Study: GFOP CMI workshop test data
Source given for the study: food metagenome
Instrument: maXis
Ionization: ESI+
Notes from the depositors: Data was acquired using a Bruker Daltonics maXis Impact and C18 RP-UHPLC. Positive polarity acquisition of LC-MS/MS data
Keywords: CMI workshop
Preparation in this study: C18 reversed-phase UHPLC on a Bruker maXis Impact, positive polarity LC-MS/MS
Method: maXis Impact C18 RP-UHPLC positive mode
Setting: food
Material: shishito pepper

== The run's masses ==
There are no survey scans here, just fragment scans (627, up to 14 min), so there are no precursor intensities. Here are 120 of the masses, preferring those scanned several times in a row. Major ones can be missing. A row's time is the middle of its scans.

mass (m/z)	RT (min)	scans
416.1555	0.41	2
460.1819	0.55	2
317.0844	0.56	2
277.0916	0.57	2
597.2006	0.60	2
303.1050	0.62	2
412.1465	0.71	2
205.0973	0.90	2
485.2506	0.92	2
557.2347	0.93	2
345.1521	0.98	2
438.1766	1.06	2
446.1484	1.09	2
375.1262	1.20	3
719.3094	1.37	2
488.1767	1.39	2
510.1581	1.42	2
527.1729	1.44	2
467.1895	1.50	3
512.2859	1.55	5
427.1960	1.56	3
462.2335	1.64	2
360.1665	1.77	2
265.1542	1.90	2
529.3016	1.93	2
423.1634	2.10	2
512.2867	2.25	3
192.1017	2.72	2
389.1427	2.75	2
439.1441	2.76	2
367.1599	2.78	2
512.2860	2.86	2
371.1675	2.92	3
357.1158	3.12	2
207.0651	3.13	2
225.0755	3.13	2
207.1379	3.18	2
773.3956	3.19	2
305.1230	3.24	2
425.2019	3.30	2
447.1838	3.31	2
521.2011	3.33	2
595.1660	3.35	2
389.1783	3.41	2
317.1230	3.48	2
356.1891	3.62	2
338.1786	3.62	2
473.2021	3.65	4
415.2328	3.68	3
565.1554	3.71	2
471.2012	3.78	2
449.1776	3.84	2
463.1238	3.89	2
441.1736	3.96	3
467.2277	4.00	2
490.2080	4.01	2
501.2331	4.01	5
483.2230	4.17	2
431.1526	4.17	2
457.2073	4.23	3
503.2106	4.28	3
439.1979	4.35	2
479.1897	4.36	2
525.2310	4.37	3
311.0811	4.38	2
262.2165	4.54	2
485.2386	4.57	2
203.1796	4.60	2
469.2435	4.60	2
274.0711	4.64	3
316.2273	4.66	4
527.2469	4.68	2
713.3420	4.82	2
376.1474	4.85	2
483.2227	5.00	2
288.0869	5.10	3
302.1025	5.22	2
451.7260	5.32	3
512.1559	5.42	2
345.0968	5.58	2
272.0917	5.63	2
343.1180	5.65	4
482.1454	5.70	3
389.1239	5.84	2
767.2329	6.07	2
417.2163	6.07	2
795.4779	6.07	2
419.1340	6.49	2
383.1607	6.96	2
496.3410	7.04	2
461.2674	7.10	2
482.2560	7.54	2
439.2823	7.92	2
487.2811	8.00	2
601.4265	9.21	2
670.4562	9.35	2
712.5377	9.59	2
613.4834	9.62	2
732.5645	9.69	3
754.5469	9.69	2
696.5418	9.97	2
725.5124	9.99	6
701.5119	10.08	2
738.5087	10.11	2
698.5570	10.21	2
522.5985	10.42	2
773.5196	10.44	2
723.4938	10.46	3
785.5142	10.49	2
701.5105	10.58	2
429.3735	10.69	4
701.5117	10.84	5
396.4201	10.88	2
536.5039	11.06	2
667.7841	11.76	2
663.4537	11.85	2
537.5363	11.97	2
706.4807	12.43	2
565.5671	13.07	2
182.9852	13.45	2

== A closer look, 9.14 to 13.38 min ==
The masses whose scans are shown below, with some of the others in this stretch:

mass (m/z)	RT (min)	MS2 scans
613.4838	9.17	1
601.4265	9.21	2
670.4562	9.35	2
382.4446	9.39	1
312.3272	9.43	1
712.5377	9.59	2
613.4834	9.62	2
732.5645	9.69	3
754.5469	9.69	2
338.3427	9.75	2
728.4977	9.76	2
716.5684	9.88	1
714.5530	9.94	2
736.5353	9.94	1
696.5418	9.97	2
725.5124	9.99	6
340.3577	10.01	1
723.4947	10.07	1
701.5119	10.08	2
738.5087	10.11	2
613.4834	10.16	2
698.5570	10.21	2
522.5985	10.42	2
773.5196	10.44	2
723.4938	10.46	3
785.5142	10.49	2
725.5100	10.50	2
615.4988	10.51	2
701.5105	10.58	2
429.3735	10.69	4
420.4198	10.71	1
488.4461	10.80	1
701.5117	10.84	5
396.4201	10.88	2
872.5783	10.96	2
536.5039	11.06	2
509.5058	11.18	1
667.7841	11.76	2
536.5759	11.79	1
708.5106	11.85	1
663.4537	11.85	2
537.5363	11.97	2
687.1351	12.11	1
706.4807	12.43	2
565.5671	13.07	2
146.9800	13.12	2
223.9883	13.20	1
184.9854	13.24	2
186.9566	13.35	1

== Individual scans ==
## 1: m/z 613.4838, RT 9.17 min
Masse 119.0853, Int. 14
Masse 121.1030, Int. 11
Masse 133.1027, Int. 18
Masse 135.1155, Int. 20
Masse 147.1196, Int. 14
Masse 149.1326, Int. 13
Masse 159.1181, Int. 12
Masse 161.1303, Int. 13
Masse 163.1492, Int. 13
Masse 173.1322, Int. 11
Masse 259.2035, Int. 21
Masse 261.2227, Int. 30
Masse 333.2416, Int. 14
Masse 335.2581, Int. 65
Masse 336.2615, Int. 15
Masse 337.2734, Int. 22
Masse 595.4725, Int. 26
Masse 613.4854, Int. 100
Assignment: Precursor loses H2O to 595.4725. By mass alone: 173.1322 C13H17+, 149.1326 C11H17+, 119.0853 C9H11+.

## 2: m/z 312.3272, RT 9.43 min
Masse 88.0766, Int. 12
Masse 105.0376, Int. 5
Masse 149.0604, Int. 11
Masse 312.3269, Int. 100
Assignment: Composition C20H42NO+; not identified further. A better scan would help confirm this.

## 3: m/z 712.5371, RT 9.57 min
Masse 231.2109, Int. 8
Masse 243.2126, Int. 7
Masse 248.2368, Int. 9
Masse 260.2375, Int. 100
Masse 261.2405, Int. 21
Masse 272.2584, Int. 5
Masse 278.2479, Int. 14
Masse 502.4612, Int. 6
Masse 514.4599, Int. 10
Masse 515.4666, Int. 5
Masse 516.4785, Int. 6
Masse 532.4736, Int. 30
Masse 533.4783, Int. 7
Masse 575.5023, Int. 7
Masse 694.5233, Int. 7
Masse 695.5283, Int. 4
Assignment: Tentatively the lipid HexCer 34:3;O3 (C40H73NO9, [M+H]+).
Peaks: 694.5233 = C40H72NO8+ (H2O lost); 575.5023 = C37H67O4+; 532.4736 = C34H62NO3+; 516.4785 = C34H62NO2+; 515.4666 = C31H63O5+; 502.4612 = C33H60NO2+; 278.2479 = C18H32NO+; 272.2584 = C16H34NO2+; 260.2375 = C18H30N+; 248.2368 = C17H30N+; 231.2109 = C17H27+

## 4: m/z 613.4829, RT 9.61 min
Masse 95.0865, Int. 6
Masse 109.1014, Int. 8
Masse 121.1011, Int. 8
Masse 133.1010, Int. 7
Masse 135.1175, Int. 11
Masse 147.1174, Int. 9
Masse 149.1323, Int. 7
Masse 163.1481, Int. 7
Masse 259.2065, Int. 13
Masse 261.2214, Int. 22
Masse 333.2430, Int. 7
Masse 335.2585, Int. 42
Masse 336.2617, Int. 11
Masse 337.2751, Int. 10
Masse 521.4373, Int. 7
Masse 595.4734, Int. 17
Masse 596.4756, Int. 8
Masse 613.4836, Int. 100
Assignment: Ion C39H65O5+, likely [M+H]+ of C39H64O5; structure open. Likely class: Glycerolipids.
Peaks: 613.4836 = precursor; 595.4734 = C39H63O4+ (H2O lost); 521.4373 = C36H57O2+ (C3H8O3 lost); 337.2751 = C21H37O3+; 335.2585 = C21H35O3+; 333.2430 = C21H33O3+; 261.2214 = C18H29O+; 259.2065 = C18H27O+; 163.1481 = C12H19+; 149.1323 = C11H17+; 147.1174 = C11H15+; 135.1175 = C10H15+; 133.1010 = C10H13+; 121.1011 = C9H13+; 109.1014 = C8H13+; 95.0865 = C7H11+

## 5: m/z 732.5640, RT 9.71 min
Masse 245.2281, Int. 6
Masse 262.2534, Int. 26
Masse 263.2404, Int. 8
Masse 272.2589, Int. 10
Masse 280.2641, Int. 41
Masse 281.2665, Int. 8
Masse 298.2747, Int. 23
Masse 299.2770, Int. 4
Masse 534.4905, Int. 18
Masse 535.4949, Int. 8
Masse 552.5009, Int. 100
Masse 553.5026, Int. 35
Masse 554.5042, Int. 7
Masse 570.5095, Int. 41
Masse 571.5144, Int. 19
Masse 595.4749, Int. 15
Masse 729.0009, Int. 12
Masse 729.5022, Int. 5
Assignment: Ion C40H78NO10+, likely [M+H]+ of C40H77NO10; structure open. Likely class: Sphingolipids.
Peaks: 570.5095 = C34H68NO5+; 552.5009 = C34H66NO4+; 534.4905 = C34H64NO3+; 298.2747 = C18H36NO2+; 280.2641 = C18H34NO+; 272.2589 = C16H34NO2+; 262.2534 = C18H32N+

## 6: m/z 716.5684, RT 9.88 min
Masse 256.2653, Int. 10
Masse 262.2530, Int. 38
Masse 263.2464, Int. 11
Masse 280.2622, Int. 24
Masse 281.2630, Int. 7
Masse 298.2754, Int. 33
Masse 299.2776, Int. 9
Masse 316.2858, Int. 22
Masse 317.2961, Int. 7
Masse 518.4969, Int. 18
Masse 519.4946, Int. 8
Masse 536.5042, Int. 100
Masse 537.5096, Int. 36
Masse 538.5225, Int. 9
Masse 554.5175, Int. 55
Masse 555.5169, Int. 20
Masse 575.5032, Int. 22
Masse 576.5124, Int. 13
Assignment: Ion C40H78NO9+, likely [M+H]+ of C40H77NO9; structure open. Likely class: Fatty Acyls.
Peaks: 576.5124 = C37H68O4+•; 575.5032 = C37H67O4+; 536.5042 = C34H66NO3+; 519.4946 = C38H63+; 316.2858 = C18H38NO3+; 298.2754 = C18H36NO2+; 262.2530 = C18H32N+

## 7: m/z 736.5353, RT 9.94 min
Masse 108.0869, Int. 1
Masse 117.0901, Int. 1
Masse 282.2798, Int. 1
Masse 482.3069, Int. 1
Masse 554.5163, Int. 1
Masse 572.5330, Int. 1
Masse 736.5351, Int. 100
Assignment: Composition C40H75NNaO9+; not identified further. Another ion of the same compound would help confirm this.

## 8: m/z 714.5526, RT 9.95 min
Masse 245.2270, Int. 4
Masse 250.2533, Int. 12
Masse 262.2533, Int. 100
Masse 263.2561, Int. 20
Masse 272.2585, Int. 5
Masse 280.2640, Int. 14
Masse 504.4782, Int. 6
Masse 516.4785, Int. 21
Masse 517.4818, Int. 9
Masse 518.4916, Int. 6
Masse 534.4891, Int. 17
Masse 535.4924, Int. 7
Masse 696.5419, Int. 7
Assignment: Tentatively the lipid HexCer 34:2;O3 (C40H75NO9, [M+H]+).
Peaks: 696.5419 = C40H74NO8+ (H2O lost); 534.4891 = C34H64NO3+; 518.4916 = C34H64NO2+; 516.4785 = C34H62NO2+; 504.4782 = C33H62NO2+; 280.2640 = C18H34NO+; 272.2585 = C16H34NO2+; 262.2533 = C18H32N+; 250.2533 = C17H32N+; 245.2270 = C18H29+

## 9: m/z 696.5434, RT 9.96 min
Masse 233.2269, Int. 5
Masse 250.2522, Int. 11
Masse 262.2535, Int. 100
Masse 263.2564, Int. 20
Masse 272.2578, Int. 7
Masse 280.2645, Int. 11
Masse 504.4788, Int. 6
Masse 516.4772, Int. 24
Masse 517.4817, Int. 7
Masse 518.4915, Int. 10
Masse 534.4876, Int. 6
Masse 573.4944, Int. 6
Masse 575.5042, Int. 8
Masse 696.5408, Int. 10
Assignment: Appears at about the same time as scan 8, and together they fit one molecule, C40H75NO9, as [M+H]+ there and [M+H-H2O]+ here. So this ion is probably C40H74NO8+.
Peaks: 696.5408 = precursor; 575.5042 = C37H67O4+; 534.4876 = C34H64NO3+; 518.4915 = C34H64NO2+; 516.4772 = C34H62NO2+; 504.4788 = C33H62NO2+; 280.2645 = C18H34NO+; 272.2578 = C16H34NO2+; 262.2535 = C18H32N+; 250.2522 = C17H32N+; 233.2269 = C17H29+

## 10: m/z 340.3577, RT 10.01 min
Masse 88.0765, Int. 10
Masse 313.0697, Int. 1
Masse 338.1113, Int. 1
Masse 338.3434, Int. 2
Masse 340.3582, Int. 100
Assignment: Composition C22H46NO+; not identified further.
Peaks: 340.3582 = precursor; 88.0765 = C4H10NO+
Chance of each structure for C22H45NO [M+H]+: Docosanamide, CCCCCCCCCCCCCCCCCCCCCC(N)=O (0.11); 4-octadecylmorpholine, CCCCCCCCCCCCCCCCCCN1CCOCC1 (0.03); something else (0.86)

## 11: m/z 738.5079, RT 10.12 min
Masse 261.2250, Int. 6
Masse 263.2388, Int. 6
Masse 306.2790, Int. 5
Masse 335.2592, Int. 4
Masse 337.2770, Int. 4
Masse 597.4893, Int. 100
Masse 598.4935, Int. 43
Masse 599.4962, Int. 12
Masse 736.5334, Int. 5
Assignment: PE 36:5, C41H72NO8P, [M+H]+; phosphatidylethanolamine by its class-specific fragments.
Peaks: 597.4893 = C39H65O4+; 335.2592 = C21H35O3+; 306.2790 = C20H36NO+

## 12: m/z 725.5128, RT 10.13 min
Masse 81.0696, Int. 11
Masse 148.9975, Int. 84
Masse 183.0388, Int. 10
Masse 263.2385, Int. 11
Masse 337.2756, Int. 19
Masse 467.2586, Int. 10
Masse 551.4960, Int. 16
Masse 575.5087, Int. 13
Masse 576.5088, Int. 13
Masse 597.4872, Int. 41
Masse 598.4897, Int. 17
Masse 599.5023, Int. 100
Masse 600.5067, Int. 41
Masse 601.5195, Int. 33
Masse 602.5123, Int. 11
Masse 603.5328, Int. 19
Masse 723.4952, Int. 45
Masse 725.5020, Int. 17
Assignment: Ion C41H74O8P+, likely [M+H]+ of C41H73O8P; structure open.

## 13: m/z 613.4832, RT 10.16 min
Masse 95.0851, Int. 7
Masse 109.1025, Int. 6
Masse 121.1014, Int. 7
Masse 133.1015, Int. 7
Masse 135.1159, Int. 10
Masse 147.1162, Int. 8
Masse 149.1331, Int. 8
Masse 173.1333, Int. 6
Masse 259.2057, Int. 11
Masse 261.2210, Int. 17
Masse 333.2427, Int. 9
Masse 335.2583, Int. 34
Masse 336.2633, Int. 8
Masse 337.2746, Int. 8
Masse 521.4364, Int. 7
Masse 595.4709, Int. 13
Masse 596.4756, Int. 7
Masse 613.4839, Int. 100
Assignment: Composition C39H65O5+; not identified further. Likely class: Glycerolipids.
Peaks: 613.4839 = precursor; 595.4709 = C39H63O4+ (H2O lost); 521.4364 = C36H57O2+ (C3H8O3 lost); 337.2746 = C21H37O3+; 335.2583 = C21H35O3+; 333.2427 = C21H33O3+; 261.2210 = C18H29O+; 259.2057 = C18H27O+; 173.1333 = C13H17+; 149.1331 = C11H17+; 147.1162 = C11H15+; 133.1015 = C10H13+; 121.1014 = C9H13+; 95.0851 = C7H11+

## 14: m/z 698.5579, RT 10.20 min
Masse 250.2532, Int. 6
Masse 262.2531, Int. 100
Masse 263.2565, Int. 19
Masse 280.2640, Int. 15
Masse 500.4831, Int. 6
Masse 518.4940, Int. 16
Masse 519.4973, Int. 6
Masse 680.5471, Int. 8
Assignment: Ion C40H76NO8+, likely [M+H]+ of C40H75NO8; structure open. Likely class: Sphingolipids.
Peaks: 680.5471 = C40H74NO7+ (H2O lost); 518.4940 = C34H64NO2+; 500.4831 = C34H62NO+; 280.2640 = C18H34NO+; 262.2531 = C18H32N+; 250.2532 = C17H32N+

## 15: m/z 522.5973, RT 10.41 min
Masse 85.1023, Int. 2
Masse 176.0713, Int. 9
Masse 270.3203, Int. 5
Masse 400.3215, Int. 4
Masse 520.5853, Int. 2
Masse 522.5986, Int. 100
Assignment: Best ion formula, uncertain: C36H76N+.

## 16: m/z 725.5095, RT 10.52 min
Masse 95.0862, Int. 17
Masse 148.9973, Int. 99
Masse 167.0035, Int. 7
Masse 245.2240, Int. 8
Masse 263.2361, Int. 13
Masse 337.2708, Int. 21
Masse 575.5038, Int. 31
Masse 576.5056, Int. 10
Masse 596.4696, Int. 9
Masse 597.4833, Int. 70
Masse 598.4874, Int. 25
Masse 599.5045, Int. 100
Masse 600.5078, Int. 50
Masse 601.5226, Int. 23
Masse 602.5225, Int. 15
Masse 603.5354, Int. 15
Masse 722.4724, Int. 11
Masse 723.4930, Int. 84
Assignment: Composition C39H75NaO8P+; not identified further. Likely class: Glycerophospholipids.
Peaks: 603.5354 = C37H72NaO4+; 337.2708 = C19H38NaO3+; 263.2361 = C18H31O+; 148.9973 = C2H7NaO4P+; 95.0862 = C7H11+

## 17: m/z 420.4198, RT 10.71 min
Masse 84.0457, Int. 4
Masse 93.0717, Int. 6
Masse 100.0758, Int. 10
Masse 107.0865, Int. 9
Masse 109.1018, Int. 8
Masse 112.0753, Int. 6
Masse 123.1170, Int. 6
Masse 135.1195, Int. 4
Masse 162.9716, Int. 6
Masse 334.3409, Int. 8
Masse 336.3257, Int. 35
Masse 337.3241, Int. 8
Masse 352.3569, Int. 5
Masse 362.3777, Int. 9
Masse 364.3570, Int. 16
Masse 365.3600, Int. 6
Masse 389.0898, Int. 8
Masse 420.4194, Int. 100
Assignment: Precursor loses C4H8 to 364.3570, C5H8 to 352.3569. Ranked ion formulas (unconfirmed): C28H54NO+, score 0.74. Top candidate: [M+H]+ of C28H53NO. Assuming C28H54NO+: peaks explained: 364.3570 C24H46NO+, 362.3777 C25H48N+, 352.3569 C23H46NO+, 336.3257 C22H42NO+, 123.1170 C9H15+, 112.0753 C6H10NO+, 109.1018 C8H13+, 107.0865 C8H11+, 100.0758 C5H10NO+.

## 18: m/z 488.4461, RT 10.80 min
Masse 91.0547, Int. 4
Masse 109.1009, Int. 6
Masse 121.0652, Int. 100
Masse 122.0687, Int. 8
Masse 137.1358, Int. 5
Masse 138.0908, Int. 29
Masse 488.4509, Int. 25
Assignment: [M+H]+ of C32H57NO2; a weak lead is N-Tetracosanoyltyramine, CCCCCCCCCCCCCCCCCCCCCCCC(=O)NCCc1ccc(O)cc1 or something close to it. Likely class: Phenols.
Peaks: 488.4509 = precursor; 138.0908 = C8H12NO+; 121.0652 = C8H9O+; 109.1009 = C8H13+; 91.0547 = C7H7+

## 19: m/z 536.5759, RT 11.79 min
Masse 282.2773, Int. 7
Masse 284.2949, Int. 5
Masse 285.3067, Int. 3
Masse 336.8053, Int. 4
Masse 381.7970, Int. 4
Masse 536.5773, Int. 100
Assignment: Best ion formula, uncertain: C36H74NO+.

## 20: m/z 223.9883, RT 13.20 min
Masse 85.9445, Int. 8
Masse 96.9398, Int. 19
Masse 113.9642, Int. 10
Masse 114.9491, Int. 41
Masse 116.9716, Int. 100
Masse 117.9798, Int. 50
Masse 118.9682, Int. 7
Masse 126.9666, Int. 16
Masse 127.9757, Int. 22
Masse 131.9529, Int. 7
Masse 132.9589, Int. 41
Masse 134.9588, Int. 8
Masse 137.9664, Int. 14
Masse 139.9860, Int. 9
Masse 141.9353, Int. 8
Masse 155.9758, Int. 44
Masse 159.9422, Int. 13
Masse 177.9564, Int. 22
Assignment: Likely inorganic or metal-containing ion.

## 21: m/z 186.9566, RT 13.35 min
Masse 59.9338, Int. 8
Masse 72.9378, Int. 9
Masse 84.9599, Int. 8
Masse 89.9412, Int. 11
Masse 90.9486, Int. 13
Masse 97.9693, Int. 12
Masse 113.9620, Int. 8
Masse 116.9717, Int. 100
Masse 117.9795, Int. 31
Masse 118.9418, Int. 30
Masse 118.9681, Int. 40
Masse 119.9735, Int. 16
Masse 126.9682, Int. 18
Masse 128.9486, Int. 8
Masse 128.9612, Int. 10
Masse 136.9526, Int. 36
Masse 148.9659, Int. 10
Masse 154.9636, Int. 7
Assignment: Likely inorganic or metal-containing ion.

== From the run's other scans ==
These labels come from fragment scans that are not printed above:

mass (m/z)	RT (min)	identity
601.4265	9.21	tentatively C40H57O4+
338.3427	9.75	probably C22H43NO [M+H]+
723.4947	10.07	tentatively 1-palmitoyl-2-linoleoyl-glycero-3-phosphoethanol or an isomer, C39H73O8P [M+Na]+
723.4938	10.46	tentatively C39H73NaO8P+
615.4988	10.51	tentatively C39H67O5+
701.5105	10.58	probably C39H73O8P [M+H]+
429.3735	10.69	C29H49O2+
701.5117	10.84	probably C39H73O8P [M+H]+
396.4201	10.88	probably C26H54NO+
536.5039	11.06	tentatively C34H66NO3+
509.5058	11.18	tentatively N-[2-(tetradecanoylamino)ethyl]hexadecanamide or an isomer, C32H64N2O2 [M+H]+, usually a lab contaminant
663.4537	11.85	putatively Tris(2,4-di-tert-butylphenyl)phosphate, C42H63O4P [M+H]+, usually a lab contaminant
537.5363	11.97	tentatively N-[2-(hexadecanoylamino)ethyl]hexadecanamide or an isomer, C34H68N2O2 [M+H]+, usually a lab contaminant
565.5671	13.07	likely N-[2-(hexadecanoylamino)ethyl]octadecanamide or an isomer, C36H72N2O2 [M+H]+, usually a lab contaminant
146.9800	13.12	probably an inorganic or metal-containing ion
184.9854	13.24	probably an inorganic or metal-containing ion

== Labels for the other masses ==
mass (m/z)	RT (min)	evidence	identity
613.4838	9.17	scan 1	not assigned
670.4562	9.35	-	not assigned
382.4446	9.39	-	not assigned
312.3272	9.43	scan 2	probably C20H42NO+
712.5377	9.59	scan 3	tentatively HexCer 34:3;O3, C40H73NO9 [M+H]+
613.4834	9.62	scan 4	probably C39H64O5 [M+H]+
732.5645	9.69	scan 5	probably C40H77NO10 [M+H]+
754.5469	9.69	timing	probably [M+Na]+ of the molecule that gives 732.5645 (C40H77NO10)
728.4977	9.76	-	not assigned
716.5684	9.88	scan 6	probably C40H77NO9 [M+H]+
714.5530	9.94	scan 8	tentatively HexCer 34:2;O3, C40H75NO9 [M+H]+
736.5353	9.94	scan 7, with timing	probably [M+Na]+ of the molecule that gives 714.5530 (tentatively HexCer 34:2;O3)
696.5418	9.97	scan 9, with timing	probably [M+H-H2O]+ of the molecule that gives 714.5530 (tentatively HexCer 34:2;O3)
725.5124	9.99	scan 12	probably C41H73O8P [M+H]+
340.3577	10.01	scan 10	C22H46NO+
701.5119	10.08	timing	probably [M+H]+ of the molecule that gives 723.4947 (C39H73O8P)
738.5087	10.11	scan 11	PE 36:5, C41H72NO8P [M+H]+
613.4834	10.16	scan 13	C39H65O5+
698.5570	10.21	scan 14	probably C40H75NO8 [M+H]+
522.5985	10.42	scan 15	tentatively C36H76N+
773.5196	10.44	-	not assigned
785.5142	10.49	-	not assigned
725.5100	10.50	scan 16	C39H75NaO8P+
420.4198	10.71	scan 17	not assigned
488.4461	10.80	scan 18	tentatively N-Tetracosanoyltyramine or an isomer, C32H57NO2 [M+H]+
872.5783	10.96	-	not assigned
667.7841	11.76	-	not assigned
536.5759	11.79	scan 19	tentatively C36H74NO+
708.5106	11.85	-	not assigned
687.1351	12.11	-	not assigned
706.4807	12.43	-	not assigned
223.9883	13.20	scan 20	probably an inorganic or metal-containing ion
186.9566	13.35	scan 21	probably an inorganic or metal-containing ion

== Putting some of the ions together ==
- At 9.69 min, 2 masses probably come from one molecule, C40H77NO10: 732.5645 [M+H]+ and 754.5469 [M+Na]+.
- At 9.94 min, 3 masses probably come from one molecule, tentatively HexCer 34:2;O3 (C40H75NO9): 714.5530 [M+H]+, 736.5353 [M+Na]+ and 696.5418 [M+H-H2O]+.
- At 10.07 min, 2 masses probably come from one molecule, tentatively 1-palmitoyl-2-linoleoyl-glycero-3-phosphoethanol or an isomer (C39H73O8P): 723.4947 [M+Na]+ and 701.5119 [M+H]+.